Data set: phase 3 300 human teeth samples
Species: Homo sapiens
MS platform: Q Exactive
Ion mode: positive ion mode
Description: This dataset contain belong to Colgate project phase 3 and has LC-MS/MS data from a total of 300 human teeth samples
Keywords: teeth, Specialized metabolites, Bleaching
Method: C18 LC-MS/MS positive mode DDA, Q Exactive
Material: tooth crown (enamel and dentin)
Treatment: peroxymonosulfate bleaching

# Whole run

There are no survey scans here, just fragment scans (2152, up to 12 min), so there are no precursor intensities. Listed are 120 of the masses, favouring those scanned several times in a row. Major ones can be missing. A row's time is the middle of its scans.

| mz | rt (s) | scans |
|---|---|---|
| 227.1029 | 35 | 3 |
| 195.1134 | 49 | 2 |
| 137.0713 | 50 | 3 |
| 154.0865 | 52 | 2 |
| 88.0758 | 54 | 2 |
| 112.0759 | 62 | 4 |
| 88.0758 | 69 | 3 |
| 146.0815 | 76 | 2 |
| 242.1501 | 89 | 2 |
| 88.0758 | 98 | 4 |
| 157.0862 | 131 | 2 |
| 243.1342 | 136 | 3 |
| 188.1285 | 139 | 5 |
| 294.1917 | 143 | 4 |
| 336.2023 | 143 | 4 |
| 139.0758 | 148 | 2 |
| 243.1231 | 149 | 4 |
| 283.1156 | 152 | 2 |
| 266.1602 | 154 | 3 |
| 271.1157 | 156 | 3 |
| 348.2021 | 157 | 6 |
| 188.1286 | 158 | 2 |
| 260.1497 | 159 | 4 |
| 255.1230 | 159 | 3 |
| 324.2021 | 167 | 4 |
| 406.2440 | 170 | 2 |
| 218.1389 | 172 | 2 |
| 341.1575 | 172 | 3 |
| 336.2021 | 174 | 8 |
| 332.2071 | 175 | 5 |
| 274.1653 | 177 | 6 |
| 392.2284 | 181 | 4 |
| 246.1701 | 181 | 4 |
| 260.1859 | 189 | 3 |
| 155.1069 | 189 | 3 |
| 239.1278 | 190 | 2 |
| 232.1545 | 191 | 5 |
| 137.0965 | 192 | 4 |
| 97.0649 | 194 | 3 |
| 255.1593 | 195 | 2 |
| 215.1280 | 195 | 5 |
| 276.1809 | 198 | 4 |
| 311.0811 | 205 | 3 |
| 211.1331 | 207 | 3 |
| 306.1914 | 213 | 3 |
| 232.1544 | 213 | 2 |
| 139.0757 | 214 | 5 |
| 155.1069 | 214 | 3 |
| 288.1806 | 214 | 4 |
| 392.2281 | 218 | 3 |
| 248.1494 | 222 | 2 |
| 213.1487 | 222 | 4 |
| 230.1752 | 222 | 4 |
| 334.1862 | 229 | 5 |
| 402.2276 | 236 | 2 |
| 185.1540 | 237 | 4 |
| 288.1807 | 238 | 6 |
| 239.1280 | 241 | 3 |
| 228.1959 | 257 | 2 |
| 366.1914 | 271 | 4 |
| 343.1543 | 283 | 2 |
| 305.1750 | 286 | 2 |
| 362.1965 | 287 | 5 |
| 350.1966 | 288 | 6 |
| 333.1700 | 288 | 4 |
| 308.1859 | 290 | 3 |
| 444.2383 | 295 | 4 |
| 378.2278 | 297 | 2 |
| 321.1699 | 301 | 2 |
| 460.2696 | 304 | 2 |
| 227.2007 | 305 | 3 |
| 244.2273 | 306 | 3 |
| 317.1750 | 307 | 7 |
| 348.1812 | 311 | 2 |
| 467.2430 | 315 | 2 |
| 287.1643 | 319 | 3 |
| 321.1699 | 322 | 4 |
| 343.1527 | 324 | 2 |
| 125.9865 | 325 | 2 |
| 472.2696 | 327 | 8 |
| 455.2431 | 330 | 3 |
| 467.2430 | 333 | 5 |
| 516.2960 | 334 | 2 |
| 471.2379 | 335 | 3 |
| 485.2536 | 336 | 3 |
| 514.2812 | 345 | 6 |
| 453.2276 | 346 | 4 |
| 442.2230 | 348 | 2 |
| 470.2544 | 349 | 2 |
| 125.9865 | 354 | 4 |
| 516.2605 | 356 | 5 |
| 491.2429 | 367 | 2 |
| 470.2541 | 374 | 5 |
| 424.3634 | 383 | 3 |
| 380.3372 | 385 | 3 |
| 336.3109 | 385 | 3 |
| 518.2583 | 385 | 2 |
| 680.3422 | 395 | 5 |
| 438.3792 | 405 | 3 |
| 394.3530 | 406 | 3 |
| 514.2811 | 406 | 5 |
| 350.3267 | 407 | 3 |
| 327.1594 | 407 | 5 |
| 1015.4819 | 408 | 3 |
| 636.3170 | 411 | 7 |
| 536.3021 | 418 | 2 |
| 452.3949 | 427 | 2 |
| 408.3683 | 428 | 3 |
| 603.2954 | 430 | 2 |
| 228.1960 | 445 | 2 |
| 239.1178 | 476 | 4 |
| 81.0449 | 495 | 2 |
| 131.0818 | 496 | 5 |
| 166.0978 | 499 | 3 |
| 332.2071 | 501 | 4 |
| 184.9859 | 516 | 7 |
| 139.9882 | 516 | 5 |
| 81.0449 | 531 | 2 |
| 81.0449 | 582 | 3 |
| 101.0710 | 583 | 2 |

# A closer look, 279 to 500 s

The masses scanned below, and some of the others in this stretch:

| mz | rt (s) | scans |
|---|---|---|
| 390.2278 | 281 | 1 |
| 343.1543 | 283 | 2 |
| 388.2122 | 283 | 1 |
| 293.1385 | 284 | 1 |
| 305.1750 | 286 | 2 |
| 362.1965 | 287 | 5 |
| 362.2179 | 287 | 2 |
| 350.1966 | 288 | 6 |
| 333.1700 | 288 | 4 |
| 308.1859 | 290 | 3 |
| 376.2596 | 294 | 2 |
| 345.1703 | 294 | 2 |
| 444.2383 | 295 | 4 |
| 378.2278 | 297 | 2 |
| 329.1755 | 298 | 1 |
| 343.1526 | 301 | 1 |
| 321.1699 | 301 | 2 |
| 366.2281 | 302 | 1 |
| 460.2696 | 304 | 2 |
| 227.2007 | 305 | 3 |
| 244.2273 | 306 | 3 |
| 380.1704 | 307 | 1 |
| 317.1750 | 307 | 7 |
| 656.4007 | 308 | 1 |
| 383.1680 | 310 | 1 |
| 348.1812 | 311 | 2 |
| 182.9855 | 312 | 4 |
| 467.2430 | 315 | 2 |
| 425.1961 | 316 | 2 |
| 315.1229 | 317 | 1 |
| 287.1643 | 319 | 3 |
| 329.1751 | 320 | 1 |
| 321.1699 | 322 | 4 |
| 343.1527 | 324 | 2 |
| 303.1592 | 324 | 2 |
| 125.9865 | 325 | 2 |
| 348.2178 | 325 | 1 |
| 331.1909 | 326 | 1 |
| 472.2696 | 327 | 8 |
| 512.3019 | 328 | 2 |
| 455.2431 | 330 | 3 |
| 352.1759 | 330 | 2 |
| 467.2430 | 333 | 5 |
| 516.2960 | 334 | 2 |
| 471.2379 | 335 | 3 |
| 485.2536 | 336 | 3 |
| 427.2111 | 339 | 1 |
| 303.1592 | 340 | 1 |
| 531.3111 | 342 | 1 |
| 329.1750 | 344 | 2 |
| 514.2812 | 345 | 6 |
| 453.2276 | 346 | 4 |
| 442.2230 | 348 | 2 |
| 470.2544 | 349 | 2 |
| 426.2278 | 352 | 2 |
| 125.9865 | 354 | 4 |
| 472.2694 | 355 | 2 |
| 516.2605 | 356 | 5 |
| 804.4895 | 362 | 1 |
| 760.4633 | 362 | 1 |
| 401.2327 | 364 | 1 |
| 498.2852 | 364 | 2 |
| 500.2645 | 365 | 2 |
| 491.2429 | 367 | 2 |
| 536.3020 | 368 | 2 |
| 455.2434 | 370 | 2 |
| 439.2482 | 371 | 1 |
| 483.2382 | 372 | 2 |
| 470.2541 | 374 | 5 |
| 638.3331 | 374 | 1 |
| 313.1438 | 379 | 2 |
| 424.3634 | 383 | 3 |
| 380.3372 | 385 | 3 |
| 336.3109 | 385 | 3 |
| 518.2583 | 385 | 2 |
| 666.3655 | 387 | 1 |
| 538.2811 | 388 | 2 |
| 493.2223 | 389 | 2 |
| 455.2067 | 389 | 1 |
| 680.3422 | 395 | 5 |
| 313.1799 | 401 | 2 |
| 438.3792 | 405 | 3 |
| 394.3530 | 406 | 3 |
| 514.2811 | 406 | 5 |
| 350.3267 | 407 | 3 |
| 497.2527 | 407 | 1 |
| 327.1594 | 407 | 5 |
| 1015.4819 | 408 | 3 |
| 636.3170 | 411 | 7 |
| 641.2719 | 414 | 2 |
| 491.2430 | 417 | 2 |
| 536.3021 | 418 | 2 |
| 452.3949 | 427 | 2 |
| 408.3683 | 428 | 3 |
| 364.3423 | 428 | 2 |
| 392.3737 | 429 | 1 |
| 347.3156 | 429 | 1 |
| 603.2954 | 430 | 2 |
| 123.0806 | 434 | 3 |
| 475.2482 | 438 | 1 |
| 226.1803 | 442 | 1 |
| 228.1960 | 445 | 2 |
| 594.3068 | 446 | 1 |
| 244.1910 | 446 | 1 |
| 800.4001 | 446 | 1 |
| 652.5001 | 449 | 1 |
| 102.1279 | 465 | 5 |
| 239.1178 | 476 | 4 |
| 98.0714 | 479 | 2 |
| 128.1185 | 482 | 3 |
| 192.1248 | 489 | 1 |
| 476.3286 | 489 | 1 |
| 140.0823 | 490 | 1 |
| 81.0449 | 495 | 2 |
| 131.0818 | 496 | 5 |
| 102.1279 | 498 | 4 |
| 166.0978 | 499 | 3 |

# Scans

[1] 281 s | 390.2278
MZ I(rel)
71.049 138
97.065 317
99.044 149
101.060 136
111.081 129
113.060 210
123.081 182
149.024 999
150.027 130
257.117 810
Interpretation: C22H32NO5+; most likely C22H28O5 as [M+NH4]+. No structure assigned.
Fragment ions: 71.049: C4H7O+; 97.065: C6H9O+; 99.044: C5H7O2+; 101.060: C5H9O2+; 111.081: C7H11O+; 113.060: C6H9O2+; 149.024: C8H5O3+; 257.117: C16H17O3+

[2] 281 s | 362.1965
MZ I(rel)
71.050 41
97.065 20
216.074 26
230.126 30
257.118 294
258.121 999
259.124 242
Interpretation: Composition C20H28NO5+; not identified further. This scan alone may not settle the call. Some main peaks are unassigned, so the spectrum may be mixed.

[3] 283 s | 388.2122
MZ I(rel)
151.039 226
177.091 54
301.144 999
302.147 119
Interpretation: Best ion formula, uncertain: C22H30NO5+.
Fragment ions: 151.039: C8H7O3+; 177.091: C11H13O2+; 301.144: C18H21O4+ (C4H9NO lost)

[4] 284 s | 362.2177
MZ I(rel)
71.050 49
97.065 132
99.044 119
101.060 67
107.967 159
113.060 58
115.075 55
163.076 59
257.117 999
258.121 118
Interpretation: Best ion formula, uncertain: C17H32NO7+. Some main peaks are unassigned, so the spectrum may be mixed.

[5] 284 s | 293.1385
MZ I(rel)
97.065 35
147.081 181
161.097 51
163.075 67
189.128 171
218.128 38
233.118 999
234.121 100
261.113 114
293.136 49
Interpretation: C16H21O5+; most likely C16H20O5 as [M+H]+. No structure assigned.
Fragment ions: 147.081: C10H11O+; 161.097: C11H13O+; 163.075: C10H11O2+; 189.128: C13H17O+; 233.118: C14H17O3+ (C2H4O2 lost); 261.113: C15H17O4+ (CH4O lost); 293.136: precursor

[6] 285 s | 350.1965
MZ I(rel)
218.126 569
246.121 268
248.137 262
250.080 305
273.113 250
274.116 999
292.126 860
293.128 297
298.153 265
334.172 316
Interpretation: Best ion formula, uncertain: C19H28NO5+. Some main peaks are unassigned, so the spectrum may be mixed.

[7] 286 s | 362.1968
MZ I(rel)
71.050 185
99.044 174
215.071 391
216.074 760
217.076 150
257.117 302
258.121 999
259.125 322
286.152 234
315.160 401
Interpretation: Composition C20H28NO5+; not identified further. This scan alone may not settle the call. Some main peaks are unassigned, so the spectrum may be mixed.

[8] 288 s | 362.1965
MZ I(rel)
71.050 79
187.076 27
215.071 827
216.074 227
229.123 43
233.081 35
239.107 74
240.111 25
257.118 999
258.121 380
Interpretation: C20H28NO5+; most likely C20H24O5 as [M+NH4]+. No structure assigned.
Structure candidates for C20H24O5 [M+NH4]+, most likely first: 0.10 CC(C)=CCC(OC(=O)C(C)C)c1coc(-c2cc(O)ccc2O)c1; 0.90 none of these
Fragment ions: 71.050: C4H7O+; 215.071: C13H11O3+; 229.123: C15H17O2+; 257.118: C16H17O3+

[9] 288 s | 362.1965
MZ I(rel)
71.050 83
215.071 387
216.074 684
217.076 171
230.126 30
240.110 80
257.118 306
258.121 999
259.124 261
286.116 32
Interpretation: Composition C20H28NO5+; not identified further. This scan alone may not settle the call. Some main peaks are unassigned, so the spectrum may be mixed.

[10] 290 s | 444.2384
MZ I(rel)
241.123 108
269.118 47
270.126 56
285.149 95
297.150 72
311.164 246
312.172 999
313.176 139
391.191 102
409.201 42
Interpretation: C25H34NO6+; most likely C25H30O6 as [M+NH4]+. No structure assigned.
Fragment ions: 241.123: C16H17O2+; 269.118: C17H17O3+; 285.149: C18H21O3+; 297.150: C19H21O3+; 311.164: C20H23O3+; 312.172: C20H24O3+•; 391.191: C25H27O4+ (2 H2O + NH3 lost); 409.201: C25H29O5+ (H2O + NH3 lost)

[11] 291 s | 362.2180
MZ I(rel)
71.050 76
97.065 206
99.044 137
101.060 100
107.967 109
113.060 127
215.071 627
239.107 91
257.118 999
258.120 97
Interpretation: Composition C17H32NO7+; not identified further. This scan alone may not settle the call. Some main peaks are unassigned, so the spectrum may be mixed.

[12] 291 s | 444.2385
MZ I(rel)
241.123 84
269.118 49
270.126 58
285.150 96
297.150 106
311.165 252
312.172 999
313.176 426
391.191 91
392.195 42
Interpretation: C25H34NO6+; most likely C25H30O6 as [M+NH4]+. No structure assigned.
Fragment ions: 241.123: C16H17O2+; 269.118: C17H17O3+; 285.150: C18H21O3+; 297.150: C19H21O3+; 311.165: C20H23O3+; 312.172: C20H24O3+•; 391.191: C25H27O4+ (2 H2O + NH3 lost)

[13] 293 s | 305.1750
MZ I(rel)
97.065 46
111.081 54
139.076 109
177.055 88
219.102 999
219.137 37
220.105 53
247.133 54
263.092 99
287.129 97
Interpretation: Best ion formula, uncertain: C18H25O4+.
Fragment ions: 97.065: C6H9O+; 111.081: C7H11O+; 139.076: C8H11O2+; 177.055: C10H9O3+; 219.102: C13H15O3+ (C5H10O lost); 247.133: C15H19O3+ (C3H6O lost)

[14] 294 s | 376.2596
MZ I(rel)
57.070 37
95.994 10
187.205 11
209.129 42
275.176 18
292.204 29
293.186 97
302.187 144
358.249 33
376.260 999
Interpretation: [M+H]+ of C21H33N3O3, probably CC(C)(C)C(=O)Nc1cc(NC(=O)C(C)(C)C)cc(NC(=O)C(C)(C)C)c1. Class: Benzene and substituted derivatives.
Structure candidates for C21H33N3O3 [M+H]+, most likely first: 0.76 CC(C)(C)C(=O)Nc1cc(NC(=O)C(C)(C)C)cc(NC(=O)C(C)(C)C)c1; 0.24 none of these
Fragment ions: 57.070: C4H9+ (piece *C(C)(C)C); 209.129: C11H17N2O2+; 275.176: C16H23N2O2+ (piece *c1cc(NC(=O)C(C)(C)C)cc(NC(=O)C(C)(C)C)c1); 292.204: C18H28O3+•; 293.186: C16H25N2O3+ (C5H9N lost); 302.187: C17H24N3O2+ (C4H10O lost); 358.249: C21H32N3O2+ (H2O lost); 376.260: precursor

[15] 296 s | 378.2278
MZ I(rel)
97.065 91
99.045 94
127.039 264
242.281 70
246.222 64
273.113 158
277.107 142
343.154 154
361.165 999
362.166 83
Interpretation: Composition C21H32NO5+; not identified further. Some main peaks are unassigned, so the spectrum may be mixed.

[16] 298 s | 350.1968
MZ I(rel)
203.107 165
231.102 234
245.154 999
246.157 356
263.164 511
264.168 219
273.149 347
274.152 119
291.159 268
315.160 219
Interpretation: C19H28NO5+; most likely C19H24O5 as [M+NH4]+. No structure assigned.
Fragment ions: 203.107: C13H15O2+; 231.102: C14H15O3+; 245.154: C16H21O2+; 263.164: C16H23O3+ (C3H5NO2 lost); 273.149: C17H21O3+ (C2H7NO2 lost); 291.159: C17H23O4+ (C2H5NO lost); 315.160: C19H23O4+ (H2O + NH3 lost)

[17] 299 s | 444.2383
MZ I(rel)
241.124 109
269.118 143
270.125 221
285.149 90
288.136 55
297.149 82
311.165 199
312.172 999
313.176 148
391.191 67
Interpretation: C25H34NO6+; most likely C25H30O6 as [M+NH4]+. No structure assigned.
Fragment ions: 241.124: C16H17O2+; 269.118: C17H17O3+; 270.125: C17H18O3+•; 285.149: C18H21O3+; 297.149: C19H21O3+; 311.165: C20H23O3+; 312.172: C20H24O3+•; 391.191: C25H27O4+ (2 H2O + NH3 lost)

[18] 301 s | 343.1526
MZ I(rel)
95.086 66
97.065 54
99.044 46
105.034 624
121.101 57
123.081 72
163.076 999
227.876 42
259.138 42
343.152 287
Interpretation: [M+H]+ of C20H22O5; best candidate, uncertain: Di(propylene glycol) dibenzoate, CC(COCC(C)OC(=O)c1ccccc1)OC(=O)c1ccccc1. Class: Benzene and substituted derivatives.
Structure candidates for C20H22O5 [M+H]+, most likely first: 0.58 Di(propylene glycol) dibenzoate, CC(COCC(C)OC(=O)c1ccccc1)OC(=O)c1ccccc1; 0.11 2-(2-benzoyloxypropoxy)propyl benzoate, CC(COC(=O)c1ccccc1)OCC(C)OC(=O)c1ccccc1; 0.10 3-(3-benzoyloxypropoxy)propyl benzoate, O=C(OCCCOCCCOC(=O)c1ccccc1)c1ccccc1; 0.09 2-(1-benzoyloxypropan-2-yloxy)propyl benzoate, CC(COC(=O)c1ccccc1)OC(C)COC(=O)c1ccccc1; 0.12 none of these
Fragment ions: 95.086: C7H11+; 97.065: C6H9O+; 99.044: C5H7O2+; 105.034: C7H5O+; 121.101: C9H13+; 163.076: C10H11O2+; 343.152: precursor

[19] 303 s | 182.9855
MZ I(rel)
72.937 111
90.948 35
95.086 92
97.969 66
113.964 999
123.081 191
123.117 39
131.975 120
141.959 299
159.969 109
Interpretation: Reads as inorganic or metal-containing ion.

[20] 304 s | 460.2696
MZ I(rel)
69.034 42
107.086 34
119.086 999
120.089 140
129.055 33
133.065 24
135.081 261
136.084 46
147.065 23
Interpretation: Small ions: 135.081 C9H11O+, 119.086 C9H11+. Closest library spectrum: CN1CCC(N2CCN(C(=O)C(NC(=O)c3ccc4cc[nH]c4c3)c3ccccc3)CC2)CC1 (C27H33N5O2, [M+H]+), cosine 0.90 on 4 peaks; too weak to name it.

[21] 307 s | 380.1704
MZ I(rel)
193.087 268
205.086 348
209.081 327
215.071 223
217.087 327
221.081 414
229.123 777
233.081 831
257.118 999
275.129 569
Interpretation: C19H26NO7+; most likely C19H22O7 as [M+NH4]+. No structure assigned.
Fragment ions: 193.087: C11H13O3+; 205.086: C12H13O3+; 209.081: C11H13O4+; 215.071: C13H11O3+; 217.087: C13H13O3+; 221.081: C12H13O4+; 229.123: C15H17O2+; 233.081: C13H13O4+; 257.118: C16H17O3+; 275.129: C16H19O4+

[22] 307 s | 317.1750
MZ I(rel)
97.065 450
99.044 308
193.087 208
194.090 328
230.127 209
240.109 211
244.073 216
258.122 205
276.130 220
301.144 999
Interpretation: Best ion formula, uncertain: C19H25O4+.
Structure candidates for C19H24O4 [M+H]+, most likely first: 0.14 CC(C)(c1ccc(OCCO)cc1)c1ccc(OCCO)cc1; 0.86 none of these
Fragment ions: 97.065: C6H9O+; 99.044: C5H7O2+; 193.087: C11H13O3+; 301.144: C18H21O4+ (CH4 lost)

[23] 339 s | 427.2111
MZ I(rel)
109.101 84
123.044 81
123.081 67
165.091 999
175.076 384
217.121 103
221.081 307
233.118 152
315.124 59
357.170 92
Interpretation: Small ions: 109.101 C8H13+.

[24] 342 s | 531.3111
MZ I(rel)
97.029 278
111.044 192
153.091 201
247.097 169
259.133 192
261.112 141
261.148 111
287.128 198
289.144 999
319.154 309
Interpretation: Small ions: 111.044 C6H7O2+, 97.029 C5H5O2+. Candidate ion formulas, none certain: C26H47N2O7S+ 0.40.

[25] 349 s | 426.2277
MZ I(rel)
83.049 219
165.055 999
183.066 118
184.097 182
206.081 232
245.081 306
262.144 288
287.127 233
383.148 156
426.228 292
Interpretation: Best ion formula, uncertain: C25H32NO5+.
Fragment ions: 83.049: C5H7O+; 165.055: C9H9O3+; 183.066: C9H11O4+; 184.097: C9H14NO3+; 206.081: C11H12NO3+; 245.081: C14H13O4+; 262.144: C15H20NO3+; 287.127: C17H19O4+; 426.228: precursor

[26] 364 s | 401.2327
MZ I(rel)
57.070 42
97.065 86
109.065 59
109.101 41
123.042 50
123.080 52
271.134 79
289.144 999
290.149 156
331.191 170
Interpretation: Candidate ion formulas, none certain: C24H33O5+ 0.84. Under C24H33O5+: fragment formulas: 331.191 C20H27O4+, 289.144 C17H21O4+, 271.134 C17H19O3+, 109.101 C8H13+, 109.065 C7H9O+, 97.065 C6H9O+, 57.070 C4H9+.

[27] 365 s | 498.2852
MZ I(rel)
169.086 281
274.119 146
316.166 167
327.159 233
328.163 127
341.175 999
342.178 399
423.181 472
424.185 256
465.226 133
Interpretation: Not annotated.

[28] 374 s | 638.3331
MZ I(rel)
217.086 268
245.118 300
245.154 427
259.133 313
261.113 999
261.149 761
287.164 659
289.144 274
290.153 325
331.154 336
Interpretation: Candidate ion formulas, none certain: C36H48NO9+ 0.44.

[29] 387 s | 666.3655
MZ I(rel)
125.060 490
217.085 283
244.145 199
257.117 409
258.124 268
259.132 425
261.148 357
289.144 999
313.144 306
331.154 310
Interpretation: Small ions: 125.060 C7H9O2+.

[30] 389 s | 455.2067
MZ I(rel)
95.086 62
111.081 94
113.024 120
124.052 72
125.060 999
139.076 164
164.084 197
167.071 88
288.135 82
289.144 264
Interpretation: Small ions: 139.076 C8H11O2+, 125.060 C7H9O2+, 113.024 C5H5O3+, 111.081 C7H11O+, 95.086 C7H11+.

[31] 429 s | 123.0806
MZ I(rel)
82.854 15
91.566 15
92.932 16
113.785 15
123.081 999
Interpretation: Composition C8H11O+; not identified further. This scan alone may not settle the call.

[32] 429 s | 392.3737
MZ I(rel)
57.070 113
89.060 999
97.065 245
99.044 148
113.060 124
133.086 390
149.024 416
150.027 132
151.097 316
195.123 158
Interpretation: [M+NH4]+ of C22H46O4; a weak lead is 2-[2-(2-hexadecoxyethoxy)ethoxy]ethanol, CCCCCCCCCCCCCCCCOCCOCCOCCO or something close to it. This scan alone may not settle the call.
Fragment ions: 57.070: C4H9+; 97.065: C6H9O+; 99.044: C5H7O2+; 113.060: C6H9O2+; 151.097: C6H15O4+

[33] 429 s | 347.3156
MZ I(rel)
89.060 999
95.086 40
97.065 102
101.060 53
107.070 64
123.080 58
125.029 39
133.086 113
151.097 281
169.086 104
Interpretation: [M+H]+ of C20H42O4; a weak lead is 2-[2-(2-tetradecoxyethoxy)ethoxy]ethanol, CCCCCCCCCCCCCCOCCOCCOCCO or something close to it. Class: Organooxygen compounds.
Fragment ions: 95.086: C7H11+; 97.065: C6H9O+; 101.060: C5H9O2+; 107.070: C4H11O3+; 151.097: C6H15O4+

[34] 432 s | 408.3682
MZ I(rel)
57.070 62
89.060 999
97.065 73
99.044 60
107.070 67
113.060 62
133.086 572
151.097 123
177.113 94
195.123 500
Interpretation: [M+NH4]+ of C22H46O5; a weak lead is 2-[2-[2-(2-tetradecoxyethoxy)ethoxy]ethoxy]ethanol, CCCCCCCCCCCCCCOCCOCCOCCOCCO or something close to it. Class: Organooxygen compounds.
Fragment ions: 57.070: C4H9+; 97.065: C6H9O+; 99.044: C5H7O2+; 107.070: C4H11O3+; 113.060: C6H9O2+; 151.097: C6H15O4+; 195.123: C8H19O5+

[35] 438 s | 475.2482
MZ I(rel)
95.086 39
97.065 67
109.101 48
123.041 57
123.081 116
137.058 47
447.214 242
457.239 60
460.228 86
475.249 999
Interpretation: Mass differences fit H2O to 457.239. Small ions: 109.101 C8H13+, 97.065 C6H9O+, 95.086 C7H11+.

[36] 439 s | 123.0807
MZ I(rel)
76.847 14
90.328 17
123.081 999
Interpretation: Best ion formula, uncertain: C8H11O+. This scan alone may not settle the call.

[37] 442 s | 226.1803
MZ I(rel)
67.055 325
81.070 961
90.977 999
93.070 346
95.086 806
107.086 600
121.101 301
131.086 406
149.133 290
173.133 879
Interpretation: Composition C13H24NO2+; not identified further.
Fragment ions: 67.055: C5H7+; 81.070: C6H9+; 93.070: C7H9+; 95.086: C7H11+; 107.086: C8H11+; 121.101: C9H13+; 131.086: C10H11+; 149.133: C11H17+ (C2H7NO2 lost); 173.133: C13H17+ (2 H2O + NH3 lost)

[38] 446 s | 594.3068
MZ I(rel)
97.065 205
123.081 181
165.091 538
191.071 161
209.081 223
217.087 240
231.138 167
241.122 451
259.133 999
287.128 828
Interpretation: Best ion formula, uncertain: C34H44NO8+.
Fragment ions: 97.065: C6H9O+; 165.091: C10H13O2+; 191.071: C11H11O3+; 209.081: C11H13O4+; 217.087: C13H13O3+; 231.138: C15H19O2+; 241.122: C16H17O2+; 259.133: C16H19O3+; 287.128: C17H19O4+

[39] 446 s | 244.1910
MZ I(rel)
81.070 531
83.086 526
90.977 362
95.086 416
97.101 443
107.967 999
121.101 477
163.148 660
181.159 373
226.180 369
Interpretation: C13H26NO3+; most likely C13H25NO3 as [M+H]+. No structure assigned. Class: Fatty Acyls.
Structure candidates for C13H25NO3 [M+H]+, most likely first: 0.13 13-amino-13-oxotridecanoic acid, NC(=O)CCCCCCCCCCCC(=O)O (in silico); 0.87 none of these
Fragment ions: 81.070: C6H9+; 83.086: C6H11+; 95.086: C7H11+; 97.101: C7H13+; 121.101: C9H13+; 163.148: C12H19+; 181.159: C12H21O+ (CH5NO2 lost); 226.180: C13H24NO2+ (H2O lost)

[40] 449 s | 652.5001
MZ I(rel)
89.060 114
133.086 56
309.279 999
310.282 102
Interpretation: [M+NH4]+ of C34H66O10; a weak lead is CCCCCCCCC=CCCCCCCCC(=O)OCCOCCOCCOCCOCCOCCOCCOCCO or something close to it. Class: Fatty Acyls.
Fragment ions: 309.279: C20H37O2+

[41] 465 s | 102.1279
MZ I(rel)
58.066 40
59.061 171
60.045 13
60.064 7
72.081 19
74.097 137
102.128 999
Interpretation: Composition C6H16N+; not identified further. Class: Organonitrogen compounds.
Fragment ions: 58.066: C3H8N+ (C3H8 lost); 72.081: C4H10N+ (C2H6 lost); 74.097: C4H12N+ (C2H4 lost); 102.128: precursor

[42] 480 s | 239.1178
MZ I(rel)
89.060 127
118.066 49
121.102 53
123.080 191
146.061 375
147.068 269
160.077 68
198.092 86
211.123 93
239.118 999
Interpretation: C15H15N2O+; most likely C15H14N2O as [M+H]+. No structure assigned. This scan alone may not settle the call.
Structure candidates for C15H14N2O [M+H]+, most likely first: 0.08 1-methyl-3-(pyridin-4-ylmethyl)-3H-indol-2-one, CN1C(=O)C(Cc2ccncc2)c2ccccc21; 0.03 1-methyl-3-(pyridin-3-ylmethyl)-3H-indol-2-one, CN1C(=O)C(Cc2cccnc2)c2ccccc21; 0.89 none of these
Fragment ions: 118.066: C8H8N+; 146.061: C9H8NO+ (C6H7N lost); 147.068: C9H9NO+•; 160.077: C10H10NO+ (C5H5N lost); 198.092: C13H12NO+ (C2H3N lost); 211.123: C14H15N2+ (CO lost); 239.118: precursor

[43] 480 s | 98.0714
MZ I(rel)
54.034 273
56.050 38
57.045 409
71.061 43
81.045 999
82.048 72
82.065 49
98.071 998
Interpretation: Composition C4H8N3+; not identified further.
Fragment ions: 54.034: C3H4N+ (CH4N2 lost); 57.045: C2H5N2+ (C2H3N lost); 71.061: C3H7N2+ (HCN lost); 81.045: C4H5N2+ (NH3 lost); 98.071: precursor

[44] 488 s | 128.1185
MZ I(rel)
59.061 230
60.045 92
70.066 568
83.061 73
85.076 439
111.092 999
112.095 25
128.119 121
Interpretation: Composition C6H14N3+; not identified further.
Structure candidates for C6H13N3 [M+H]+, most likely first: 0.10 2-(2-methyl-4,5-dihydroimidazol-1-yl)ethanamine, CC1=NCCN1CCN; 0.90 none of these
Fragment ions: 59.061: C2H7N2+ (C4H7N lost); 70.066: C4H8N+ (C2H6N2 lost); 83.061: C4H7N2+ (C2H7N lost); 85.076: C4H9N2+ (C2H5N lost); 111.092: C6H11N2+ (NH3 lost); 128.119: precursor

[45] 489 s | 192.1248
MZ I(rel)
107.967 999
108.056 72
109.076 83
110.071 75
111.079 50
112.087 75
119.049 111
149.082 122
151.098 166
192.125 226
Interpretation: Composition C9H14N5+; not identified further. Some main peaks are unassigned, so the spectrum may be mixed.

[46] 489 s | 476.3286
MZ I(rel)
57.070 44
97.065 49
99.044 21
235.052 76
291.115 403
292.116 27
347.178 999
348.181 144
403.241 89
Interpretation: [M+NH4]+ of C28H43O3P; best candidate, uncertain: bis(2,4-ditert-butylphenyl) hydrogen phosphite, CC(C)(C)c1ccc(OP(O)Oc2ccc(C(C)(C)C)cc2C(C)(C)C)c(C(C)(C)C)c1. Class: Benzene and substituted derivatives.
Structure candidates for C28H43O3P [M+NH4]+, most likely first: 0.56 bis(2,4-ditert-butylphenyl) hydrogen phosphite, CC(C)(C)c1ccc(OP(O)Oc2ccc(C(C)(C)C)cc2C(C)(C)C)c(C(C)(C)C)c1; 0.44 none of these
Fragment ions: 57.070: C4H9+; 235.052: C12H12O3P+; 291.115: C16H20O3P+; 347.178: C20H28O3P+; 403.241: C24H36O3P+ (C4H11N lost)

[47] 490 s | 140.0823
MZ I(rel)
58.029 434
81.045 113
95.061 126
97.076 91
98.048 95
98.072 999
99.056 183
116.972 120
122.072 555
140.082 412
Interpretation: C6H10N3O+; most likely C6H9N3O as [M+H]+. No structure assigned.
Fragment ions: 58.029: C2H4NO+ (C4H6N2 lost); 81.045: C4H5N2+ (C2H5NO lost); 95.061: C5H7N2+ (CH3NO lost); 97.076: C5H9N2+ (HNCO lost); 98.072: C4H8N3+ (C2H2O lost); 99.056: C4H7N2O+ (C2H3N lost); 122.072: C6H8N3+ (H2O lost); 140.082: precursor

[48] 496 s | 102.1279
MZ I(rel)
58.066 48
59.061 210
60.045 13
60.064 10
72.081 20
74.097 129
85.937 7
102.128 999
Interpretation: Composition C6H16N+; not identified further.

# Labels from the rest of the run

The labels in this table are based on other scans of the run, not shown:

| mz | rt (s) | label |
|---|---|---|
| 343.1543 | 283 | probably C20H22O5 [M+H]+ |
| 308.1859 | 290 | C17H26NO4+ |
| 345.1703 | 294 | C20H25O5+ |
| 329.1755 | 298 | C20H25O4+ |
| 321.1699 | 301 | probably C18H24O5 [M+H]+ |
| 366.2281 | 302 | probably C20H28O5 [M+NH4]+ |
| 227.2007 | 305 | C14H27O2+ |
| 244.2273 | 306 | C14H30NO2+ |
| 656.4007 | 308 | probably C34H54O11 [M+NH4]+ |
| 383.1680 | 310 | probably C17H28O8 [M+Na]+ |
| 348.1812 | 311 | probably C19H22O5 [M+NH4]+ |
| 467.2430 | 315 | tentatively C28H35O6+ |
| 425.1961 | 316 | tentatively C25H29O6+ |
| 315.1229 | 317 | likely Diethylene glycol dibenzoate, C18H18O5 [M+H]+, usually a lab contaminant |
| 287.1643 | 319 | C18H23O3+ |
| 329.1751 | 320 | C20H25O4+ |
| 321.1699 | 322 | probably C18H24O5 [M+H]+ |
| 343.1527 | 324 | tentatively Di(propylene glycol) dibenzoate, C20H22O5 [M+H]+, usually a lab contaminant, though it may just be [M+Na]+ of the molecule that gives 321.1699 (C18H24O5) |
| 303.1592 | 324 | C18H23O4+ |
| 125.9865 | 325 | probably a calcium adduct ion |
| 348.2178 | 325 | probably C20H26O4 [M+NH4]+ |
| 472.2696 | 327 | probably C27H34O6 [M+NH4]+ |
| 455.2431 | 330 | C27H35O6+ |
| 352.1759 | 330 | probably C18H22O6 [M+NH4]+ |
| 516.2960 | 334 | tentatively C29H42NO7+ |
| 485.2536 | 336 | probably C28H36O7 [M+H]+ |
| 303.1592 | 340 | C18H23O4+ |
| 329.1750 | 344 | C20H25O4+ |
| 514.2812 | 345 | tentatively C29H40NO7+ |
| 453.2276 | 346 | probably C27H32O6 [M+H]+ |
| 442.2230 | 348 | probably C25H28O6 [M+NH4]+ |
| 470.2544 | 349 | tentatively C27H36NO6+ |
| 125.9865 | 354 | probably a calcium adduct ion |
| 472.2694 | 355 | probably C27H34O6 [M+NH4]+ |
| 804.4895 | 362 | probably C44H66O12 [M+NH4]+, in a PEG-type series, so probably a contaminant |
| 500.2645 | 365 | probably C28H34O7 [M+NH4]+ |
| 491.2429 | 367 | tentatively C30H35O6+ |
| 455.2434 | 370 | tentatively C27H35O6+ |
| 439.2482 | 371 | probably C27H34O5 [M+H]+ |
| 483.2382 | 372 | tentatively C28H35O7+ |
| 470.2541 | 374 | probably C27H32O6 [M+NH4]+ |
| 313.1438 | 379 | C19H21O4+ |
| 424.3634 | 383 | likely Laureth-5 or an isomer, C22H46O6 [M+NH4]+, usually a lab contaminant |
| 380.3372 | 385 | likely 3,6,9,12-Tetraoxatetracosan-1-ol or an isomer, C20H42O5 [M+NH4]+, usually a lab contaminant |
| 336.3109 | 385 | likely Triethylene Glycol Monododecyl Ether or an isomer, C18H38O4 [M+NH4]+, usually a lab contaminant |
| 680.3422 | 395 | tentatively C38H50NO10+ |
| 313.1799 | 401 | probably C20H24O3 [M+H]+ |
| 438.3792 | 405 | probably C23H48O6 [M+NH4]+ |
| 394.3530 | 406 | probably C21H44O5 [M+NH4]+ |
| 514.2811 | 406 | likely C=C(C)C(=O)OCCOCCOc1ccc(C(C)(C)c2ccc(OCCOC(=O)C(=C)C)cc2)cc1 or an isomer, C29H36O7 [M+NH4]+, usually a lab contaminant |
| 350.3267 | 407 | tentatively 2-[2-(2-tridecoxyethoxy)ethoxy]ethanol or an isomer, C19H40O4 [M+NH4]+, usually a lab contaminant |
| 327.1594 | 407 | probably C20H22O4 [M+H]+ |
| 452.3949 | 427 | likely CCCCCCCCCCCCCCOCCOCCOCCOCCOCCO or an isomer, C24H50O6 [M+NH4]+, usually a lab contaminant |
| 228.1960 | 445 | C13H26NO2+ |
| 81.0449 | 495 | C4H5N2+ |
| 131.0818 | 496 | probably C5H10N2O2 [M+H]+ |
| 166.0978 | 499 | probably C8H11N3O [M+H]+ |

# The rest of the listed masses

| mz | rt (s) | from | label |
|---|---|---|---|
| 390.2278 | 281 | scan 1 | probably C22H28O5 [M+NH4]+ |
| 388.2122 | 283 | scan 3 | tentatively C22H30NO5+ |
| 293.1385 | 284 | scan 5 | probably C16H20O5 [M+H]+ |
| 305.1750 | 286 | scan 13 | tentatively C18H25O4+ |
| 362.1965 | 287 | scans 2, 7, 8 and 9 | probably C20H24O5 [M+NH4]+ |
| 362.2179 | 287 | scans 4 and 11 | tentatively C17H32NO7+ (the spectrum may be mixed) |
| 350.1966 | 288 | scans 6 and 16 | probably C19H24O5 [M+NH4]+ |
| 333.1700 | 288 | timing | probably [M+H]+ of the molecule that gives 350.1966 (C19H24O5) |
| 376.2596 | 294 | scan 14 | likely CC(C)(C)C(=O)Nc1cc(NC(=O)C(C)(C)C)cc(NC(=O)C(C)(C)C)c1, C21H33N3O3 [M+H]+, usually a lab contaminant |
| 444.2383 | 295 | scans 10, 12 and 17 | probably C25H30O6 [M+NH4]+ |
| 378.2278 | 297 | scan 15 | probably C21H32NO5+ (the spectrum may be mixed) |
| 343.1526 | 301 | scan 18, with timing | tentatively Di(propylene glycol) dibenzoate, C20H22O5 [M+H]+, usually a lab contaminant, though it may just be [M+Na]+ of the molecule that gives 321.1699 (C18H24O5) |
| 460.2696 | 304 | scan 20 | unlabelled |
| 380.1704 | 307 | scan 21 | probably C19H22O7 [M+NH4]+ |
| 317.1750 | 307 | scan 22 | tentatively C19H25O4+ |
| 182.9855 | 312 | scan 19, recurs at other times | probably an inorganic or metal-containing ion (perhaps background, or a peak's tail) |
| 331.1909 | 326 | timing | probably [M+H]+ of the molecule that gives 348.2178 (C20H26O4) |
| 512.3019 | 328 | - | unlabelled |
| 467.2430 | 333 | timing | probably [M+H-H2O]+ of the molecule that gives 485.2536 (C28H36O7) |
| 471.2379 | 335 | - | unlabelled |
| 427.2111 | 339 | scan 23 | unlabelled |
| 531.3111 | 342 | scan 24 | unlabelled |
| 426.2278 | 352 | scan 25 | tentatively C25H32NO5+ |
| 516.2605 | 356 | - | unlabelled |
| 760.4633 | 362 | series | likely an ethoxylated polymer, in a series 44.026 Da apart in neutral mass |
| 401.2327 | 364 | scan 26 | unlabelled |
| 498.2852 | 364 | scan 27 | unlabelled |
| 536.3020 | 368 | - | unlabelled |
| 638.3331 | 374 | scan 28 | unlabelled |
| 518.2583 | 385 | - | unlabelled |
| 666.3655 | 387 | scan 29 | unlabelled |
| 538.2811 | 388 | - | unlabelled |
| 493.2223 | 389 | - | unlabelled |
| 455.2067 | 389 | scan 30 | unlabelled |
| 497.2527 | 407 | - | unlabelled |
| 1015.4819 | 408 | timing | probably [2M+Na]+ of the molecule that gives 514.2811 (C29H36O7), usually a lab contaminant |
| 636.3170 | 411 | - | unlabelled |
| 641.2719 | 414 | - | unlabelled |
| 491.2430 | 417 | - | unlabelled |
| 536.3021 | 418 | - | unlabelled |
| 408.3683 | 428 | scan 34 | tentatively 2-[2-[2-(2-tetradecoxyethoxy)ethoxy]ethoxy]ethanol or an isomer, C22H46O5 [M+NH4]+, usually a lab contaminant |
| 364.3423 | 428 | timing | probably [M+NH4]+ of the molecule that gives 347.3156 (tentatively 2-[2-(2-tetradecoxyethoxy)ethoxy]ethanol or an isomer), usually a lab contaminant |
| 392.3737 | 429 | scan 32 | tentatively 2-[2-(2-hexadecoxyethoxy)ethoxy]ethanol or an isomer, C22H46O4 [M+NH4]+, usually a lab contaminant |
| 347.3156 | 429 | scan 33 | tentatively 2-[2-(2-tetradecoxyethoxy)ethoxy]ethanol or an isomer, C20H42O4 [M+H]+, usually a lab contaminant |
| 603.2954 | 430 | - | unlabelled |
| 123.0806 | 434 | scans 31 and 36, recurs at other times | probably C8H11O+ (perhaps background, or a peak's tail) |
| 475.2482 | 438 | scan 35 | unlabelled |
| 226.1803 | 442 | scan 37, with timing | probably [M+H-H2O]+ of the molecule that gives 244.1910 (C13H25NO3) |
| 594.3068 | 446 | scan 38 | tentatively C34H44NO8+ |
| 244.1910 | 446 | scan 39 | probably C13H25NO3 [M+H]+ |
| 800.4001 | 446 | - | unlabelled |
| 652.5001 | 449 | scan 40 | tentatively CCCCCCCCC=CCCCCCCCC(=O)OCCOCCOCCOCCOCCOCCOCCOCCO or an isomer, C34H66O10 [M+NH4]+, usually a lab contaminant |
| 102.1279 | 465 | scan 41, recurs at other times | C6H16N+ (perhaps background, or a peak's tail) |
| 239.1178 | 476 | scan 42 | probably C15H14N2O [M+H]+ |
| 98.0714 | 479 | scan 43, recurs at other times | C4H8N3+ (perhaps background, or a peak's tail) |
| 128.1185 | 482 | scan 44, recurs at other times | C6H14N3+ (perhaps background, or a peak's tail) |
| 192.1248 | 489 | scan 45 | probably C9H14N5+ (the spectrum may be mixed) |
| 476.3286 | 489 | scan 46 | tentatively bis(2,4-ditert-butylphenyl) hydrogen phosphite, C28H43O3P [M+NH4]+, usually a lab contaminant |
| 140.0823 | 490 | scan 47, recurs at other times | probably C6H9N3O [M+H]+ (perhaps background, or a peak's tail) |
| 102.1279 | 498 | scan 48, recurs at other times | probably C6H16N+ (perhaps background, or a peak's tail) |

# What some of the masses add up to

- At 288 s, 2 masses probably come from one molecule, C19H24O5: 350.1966 [M+NH4]+ and 333.1700 [M+H]+.
- At 325 s, 2 masses probably come from one molecule, C20H26O4: 348.2178 [M+NH4]+ and 331.1909 [M+H]+.
- At 336 s, 2 masses probably come from one molecule, C28H36O7: 485.2536 [M+H]+ and 467.2430 [M+H-H2O]+.
- At 406 s, 2 masses probably come from one molecule, likely C=C(C)C(=O)OCCOCCOc1ccc(C(C)(C)c2ccc(OCCOC(=O)C(=C)C)cc2)cc1 or an isomer (C29H36O7), usually a lab contaminant: 514.2811 [M+NH4]+ and 1015.4819 [2M+Na]+.
- At 429 s, 2 masses probably come from one molecule, tentatively 2-[2-(2-tetradecoxyethoxy)ethoxy]ethanol or an isomer (C20H42O4), usually a lab contaminant: 347.3156 [M+H]+ and 364.3423 [M+NH4]+.
- At 446 s, 2 masses probably come from one molecule, C13H25NO3: 244.1910 [M+H]+ and 226.1803 [M+H-H2O]+.